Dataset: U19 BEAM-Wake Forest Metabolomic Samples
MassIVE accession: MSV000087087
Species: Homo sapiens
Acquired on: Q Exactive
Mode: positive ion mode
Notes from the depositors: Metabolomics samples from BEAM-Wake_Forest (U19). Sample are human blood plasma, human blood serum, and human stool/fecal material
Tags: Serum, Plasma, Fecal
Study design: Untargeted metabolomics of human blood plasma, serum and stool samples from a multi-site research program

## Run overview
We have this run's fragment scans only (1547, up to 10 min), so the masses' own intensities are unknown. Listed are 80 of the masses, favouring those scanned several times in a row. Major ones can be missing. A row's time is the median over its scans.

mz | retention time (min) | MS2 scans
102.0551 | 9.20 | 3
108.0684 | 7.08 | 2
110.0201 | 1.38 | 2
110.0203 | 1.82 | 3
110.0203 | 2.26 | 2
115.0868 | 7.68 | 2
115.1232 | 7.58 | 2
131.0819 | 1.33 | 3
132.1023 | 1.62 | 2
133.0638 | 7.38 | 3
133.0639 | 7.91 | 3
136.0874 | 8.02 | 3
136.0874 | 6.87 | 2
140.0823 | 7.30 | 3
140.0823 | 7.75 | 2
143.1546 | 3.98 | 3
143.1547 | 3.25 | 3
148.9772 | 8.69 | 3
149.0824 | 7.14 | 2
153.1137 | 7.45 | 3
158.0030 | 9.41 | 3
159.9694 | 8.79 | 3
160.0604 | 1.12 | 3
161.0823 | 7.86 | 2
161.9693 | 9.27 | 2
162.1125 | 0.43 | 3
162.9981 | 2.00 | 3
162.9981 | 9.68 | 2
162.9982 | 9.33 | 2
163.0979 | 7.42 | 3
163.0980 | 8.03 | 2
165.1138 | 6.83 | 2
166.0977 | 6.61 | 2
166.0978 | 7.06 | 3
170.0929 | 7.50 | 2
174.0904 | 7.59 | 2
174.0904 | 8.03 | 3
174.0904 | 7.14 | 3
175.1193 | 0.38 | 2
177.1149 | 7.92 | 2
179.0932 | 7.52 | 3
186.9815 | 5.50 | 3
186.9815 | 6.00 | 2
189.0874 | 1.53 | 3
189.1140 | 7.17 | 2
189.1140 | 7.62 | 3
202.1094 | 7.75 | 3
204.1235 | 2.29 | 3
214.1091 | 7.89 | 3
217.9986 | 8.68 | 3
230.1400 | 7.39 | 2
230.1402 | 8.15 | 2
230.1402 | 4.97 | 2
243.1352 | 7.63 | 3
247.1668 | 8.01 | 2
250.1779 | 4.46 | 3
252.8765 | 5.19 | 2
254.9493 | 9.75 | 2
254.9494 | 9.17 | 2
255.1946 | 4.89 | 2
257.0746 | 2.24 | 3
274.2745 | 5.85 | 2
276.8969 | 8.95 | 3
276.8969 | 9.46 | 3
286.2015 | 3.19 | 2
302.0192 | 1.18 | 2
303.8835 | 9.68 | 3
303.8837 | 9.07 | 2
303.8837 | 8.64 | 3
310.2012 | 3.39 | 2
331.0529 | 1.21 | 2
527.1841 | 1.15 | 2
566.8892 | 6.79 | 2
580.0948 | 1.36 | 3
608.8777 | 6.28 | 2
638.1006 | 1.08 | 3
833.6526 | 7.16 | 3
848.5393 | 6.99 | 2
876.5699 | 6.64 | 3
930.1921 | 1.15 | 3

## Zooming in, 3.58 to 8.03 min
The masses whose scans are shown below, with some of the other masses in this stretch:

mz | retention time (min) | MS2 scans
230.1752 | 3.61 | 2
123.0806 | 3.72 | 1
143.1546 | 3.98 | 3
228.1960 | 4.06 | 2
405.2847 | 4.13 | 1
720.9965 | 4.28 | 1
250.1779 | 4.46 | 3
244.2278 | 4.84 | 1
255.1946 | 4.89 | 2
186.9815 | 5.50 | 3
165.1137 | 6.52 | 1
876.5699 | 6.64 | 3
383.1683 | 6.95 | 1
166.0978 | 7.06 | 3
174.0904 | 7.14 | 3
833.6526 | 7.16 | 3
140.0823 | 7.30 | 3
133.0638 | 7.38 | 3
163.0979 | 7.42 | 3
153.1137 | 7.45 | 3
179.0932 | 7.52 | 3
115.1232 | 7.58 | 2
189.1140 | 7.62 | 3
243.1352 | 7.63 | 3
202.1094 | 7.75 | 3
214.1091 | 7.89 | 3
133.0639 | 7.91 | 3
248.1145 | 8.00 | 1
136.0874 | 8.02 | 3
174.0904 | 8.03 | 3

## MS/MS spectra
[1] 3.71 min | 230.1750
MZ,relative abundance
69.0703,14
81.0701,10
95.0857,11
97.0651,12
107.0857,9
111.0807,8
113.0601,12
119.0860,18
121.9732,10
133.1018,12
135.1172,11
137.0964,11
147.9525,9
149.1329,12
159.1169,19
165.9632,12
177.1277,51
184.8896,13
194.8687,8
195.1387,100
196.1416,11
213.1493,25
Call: Ion C12H24NO3+, likely [M+NH4]+ of C12H20O3; structure open. Estimated probability 0.93.
Peak formulas, by exact mass: m/z 69.0703 C5H9+ | m/z 81.0701 C6H9+ | m/z 95.0857 C7H11+ | m/z 97.0651 C6H9O+ | m/z 107.0857 C8H11+ | m/z 111.0807 C7H11O+ | m/z 113.0601 C6H9O2+ | m/z 119.0860 C9H11+ | m/z 133.1018 C10H13+ | m/z 135.1172 C10H15+ | m/z 137.0964 C9H13O+ | m/z 149.1329 C11H17+ | m/z 159.1169 C12H15+ | m/z 177.1277 C12H17O+ | m/z 195.1387 C12H19O2+ | m/z 213.1493 C12H21O3+

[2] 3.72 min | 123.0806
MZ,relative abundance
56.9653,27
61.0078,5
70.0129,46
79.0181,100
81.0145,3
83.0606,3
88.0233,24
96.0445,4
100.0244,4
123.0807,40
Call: Ion C8H11O+, likely [M+H]+ of C8H10O; structure open. Estimated probability 0.98.
Peak formulas, by exact mass: m/z 79.0181 C5H3O+ | m/z 123.0807 C8H11O+ (precursor)

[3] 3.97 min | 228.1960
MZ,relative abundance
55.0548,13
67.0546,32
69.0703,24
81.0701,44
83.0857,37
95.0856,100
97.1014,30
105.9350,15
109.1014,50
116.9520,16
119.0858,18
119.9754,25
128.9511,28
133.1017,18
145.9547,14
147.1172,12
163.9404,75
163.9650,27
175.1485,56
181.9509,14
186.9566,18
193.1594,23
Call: Ion formula C13H26NO2+; adduct and structure open. Estimated probability 1.00.
Peak formulas, by exact mass: m/z 55.0548 C4H7+ | m/z 67.0546 C5H7+ | m/z 69.0703 C5H9+ | m/z 81.0701 C6H9+ | m/z 83.0857 C6H11+ | m/z 95.0856 C7H11+ | m/z 97.1014 C7H13+ | m/z 109.1014 C8H13+ | m/z 119.0858 C9H11+ | m/z 133.1017 C10H13+ | m/z 147.1172 C11H15+ | m/z 175.1485 C13H19+ | m/z 193.1594 C13H21O+

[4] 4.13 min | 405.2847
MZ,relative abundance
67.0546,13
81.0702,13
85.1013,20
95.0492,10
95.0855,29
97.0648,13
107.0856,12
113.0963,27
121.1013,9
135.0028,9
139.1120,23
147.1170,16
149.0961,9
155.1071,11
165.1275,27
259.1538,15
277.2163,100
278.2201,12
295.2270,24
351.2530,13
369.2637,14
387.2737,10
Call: Ion C21H41O7+, likely [M+H]+ of C21H40O7; structure open. Estimated probability 0.97. Likely class: Fatty Acyls.
Peak formulas, by exact mass: m/z 67.0546 C5H7+ | m/z 81.0702 C6H9+ | m/z 85.1013 C6H13+ | m/z 95.0492 C6H7O+ | m/z 95.0855 C7H11+ | m/z 97.0648 C6H9O+ | m/z 107.0856 C8H11+ | m/z 113.0963 C7H13O+ | m/z 121.1013 C9H13+ | m/z 139.1120 C9H15O+ | m/z 147.1170 C11H15+ | m/z 149.0961 C10H13O+ | m/z 155.1071 C9H15O2+ | m/z 165.1275 C11H17O+ | m/z 259.1538 C13H23O5+ | m/z 277.2163 C18H29O2+ | m/z 295.2270 C18H31O3+ | m/z 351.2530 C21H35O4+ | m/z 369.2637 C21H37O5+ | m/z 387.2737 C21H39O6+

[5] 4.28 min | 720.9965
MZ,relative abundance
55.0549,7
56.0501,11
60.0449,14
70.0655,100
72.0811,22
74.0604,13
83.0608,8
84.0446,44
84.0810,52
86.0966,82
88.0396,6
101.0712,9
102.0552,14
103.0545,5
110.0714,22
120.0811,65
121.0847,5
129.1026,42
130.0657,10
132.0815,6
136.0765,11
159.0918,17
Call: Small ions: 159.0918 C10H11N2+, 136.0765 C8H10NO+, 132.0815 C9H10N+, 130.0657 C9H8N+, 129.1026 C6H13N2O+, 120.0811 C8H10N+, 110.0714 C5H8N3+, 102.0552 C4H8NO2+, 101.0712 C4H9N2O+, 88.0396 C3H6NO2+, 86.0966 C5H12N+, 84.0810 C5H10N+, 84.0446 C4H6NO+, 83.0608 C4H7N2+, 74.0604 C3H8NO+, 72.0811 C4H10N+, 70.0655 C4H8N+, 60.0449 C2H6NO+, 56.0501 C3H6N+, 55.0549 C4H7+. Formula: undetermined. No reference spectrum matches.

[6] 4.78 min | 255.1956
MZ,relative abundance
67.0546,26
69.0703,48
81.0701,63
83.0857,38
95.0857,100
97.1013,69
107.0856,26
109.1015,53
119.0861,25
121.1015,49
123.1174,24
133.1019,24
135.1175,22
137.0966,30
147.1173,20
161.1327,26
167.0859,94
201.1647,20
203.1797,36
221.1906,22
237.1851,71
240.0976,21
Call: Ion formula C15H27O3+; adduct and structure open. Estimated probability 1.00.
Peak formulas, by exact mass: m/z 67.0546 C5H7+ | m/z 69.0703 C5H9+ | m/z 81.0701 C6H9+ | m/z 83.0857 C6H11+ | m/z 95.0857 C7H11+ | m/z 97.1013 C7H13+ | m/z 107.0856 C8H11+ | m/z 109.1015 C8H13+ | m/z 119.0861 C9H11+ | m/z 121.1015 C9H13+ | m/z 123.1174 C9H15+ | m/z 133.1019 C10H13+ | m/z 135.1175 C10H15+ | m/z 137.0966 C9H13O+ | m/z 161.1327 C12H17+ | m/z 201.1647 C15H21+ | m/z 237.1851 C15H25O2+

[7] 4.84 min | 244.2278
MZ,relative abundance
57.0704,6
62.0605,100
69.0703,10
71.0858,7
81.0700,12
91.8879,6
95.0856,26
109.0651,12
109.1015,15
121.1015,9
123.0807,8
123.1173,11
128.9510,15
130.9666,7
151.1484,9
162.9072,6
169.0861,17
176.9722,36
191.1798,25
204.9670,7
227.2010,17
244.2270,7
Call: Level 3: NAE 12:0 | C14H29NO2 | [M+H]+.
Peak formulas, by exact mass: m/z 57.0704 C4H9+ | m/z 62.0605 C2H8NO+ | m/z 69.0703 C5H9+ | m/z 71.0858 C5H11+ | m/z 81.0700 C6H9+ | m/z 95.0856 C7H11+ | m/z 109.0651 C7H9O+ | m/z 109.1015 C8H13+ | m/z 121.1015 C9H13+ | m/z 123.0807 C8H11O+ | m/z 123.1173 C9H15+ | m/z 151.1484 C11H19+ | m/z 191.1798 C14H23+ | m/z 227.2010 C14H27O2+ | m/z 244.2270 C14H30NO2+ (precursor)

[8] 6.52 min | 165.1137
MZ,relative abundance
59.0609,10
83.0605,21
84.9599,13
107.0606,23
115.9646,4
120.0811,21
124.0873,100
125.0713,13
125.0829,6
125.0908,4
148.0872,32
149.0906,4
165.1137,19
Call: Ion formula C8H13N4+; adduct and structure open. Estimated probability 1.00.
Peak formulas, by exact mass: m/z 59.0609 C2H7N2+ | m/z 83.0605 C4H7N2+ | m/z 107.0606 C6H7N2+ | m/z 124.0873 C6H10N3+ | m/z 125.0829 C5H9N4+ | m/z 148.0872 C8H10N3+ | m/z 165.1137 C8H13N4+ (precursor)

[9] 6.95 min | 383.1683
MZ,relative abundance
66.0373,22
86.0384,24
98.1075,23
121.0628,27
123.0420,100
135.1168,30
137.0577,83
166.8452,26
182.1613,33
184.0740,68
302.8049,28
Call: Small ions: 135.1168 C10H15+. Candidate ion formulas, none certain: C17H28NaO8+, score 0.40. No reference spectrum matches.

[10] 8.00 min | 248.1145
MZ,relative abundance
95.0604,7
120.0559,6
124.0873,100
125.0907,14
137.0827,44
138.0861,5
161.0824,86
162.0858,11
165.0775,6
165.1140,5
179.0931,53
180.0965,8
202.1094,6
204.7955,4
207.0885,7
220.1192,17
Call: Tentative composition C11H14N5O2+. Estimated probability 0.61.
Peak formulas, by exact mass: m/z 95.0604 C5H7N2+ | m/z 120.0559 C6H6N3+ | m/z 124.0873 C6H10N3+ | m/z 137.0827 C6H9N4+ | m/z 161.0824 C8H9N4+ | m/z 165.0775 C7H9N4O+ | m/z 165.1140 C8H13N4+ | m/z 179.0931 C8H11N4O+ | m/z 202.1094 C10H12N5+ | m/z 207.0885 C9H11N4O2+ | m/z 220.1192 C10H14N5O+

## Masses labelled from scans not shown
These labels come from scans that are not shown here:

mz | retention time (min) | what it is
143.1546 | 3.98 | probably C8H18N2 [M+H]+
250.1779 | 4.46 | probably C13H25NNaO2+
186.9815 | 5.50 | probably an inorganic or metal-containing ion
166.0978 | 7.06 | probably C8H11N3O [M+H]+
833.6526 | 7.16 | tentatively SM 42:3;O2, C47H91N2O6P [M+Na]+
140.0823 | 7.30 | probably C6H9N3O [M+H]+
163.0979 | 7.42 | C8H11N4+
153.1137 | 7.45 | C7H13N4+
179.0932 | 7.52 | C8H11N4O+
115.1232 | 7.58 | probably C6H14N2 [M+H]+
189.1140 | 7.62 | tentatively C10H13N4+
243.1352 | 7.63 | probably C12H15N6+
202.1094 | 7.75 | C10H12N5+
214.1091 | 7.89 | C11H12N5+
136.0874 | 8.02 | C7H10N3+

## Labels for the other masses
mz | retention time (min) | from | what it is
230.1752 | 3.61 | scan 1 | probably C12H20O3 [M+NH4]+
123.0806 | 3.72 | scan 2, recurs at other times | probably C8H10O [M+H]+ (perhaps background, or a peak's tail)
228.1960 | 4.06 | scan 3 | C13H26NO2+
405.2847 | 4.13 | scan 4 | probably C21H40O7 [M+H]+
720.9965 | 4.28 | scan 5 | unknown
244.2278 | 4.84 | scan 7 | NAE 12:0, C14H29NO2 [M+H]+
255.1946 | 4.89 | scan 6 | C15H27O3+
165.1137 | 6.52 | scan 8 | C8H13N4+
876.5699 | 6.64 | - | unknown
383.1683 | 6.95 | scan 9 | unknown
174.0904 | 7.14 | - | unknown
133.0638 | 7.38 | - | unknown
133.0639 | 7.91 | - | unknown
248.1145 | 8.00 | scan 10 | tentatively C11H14N5O2+
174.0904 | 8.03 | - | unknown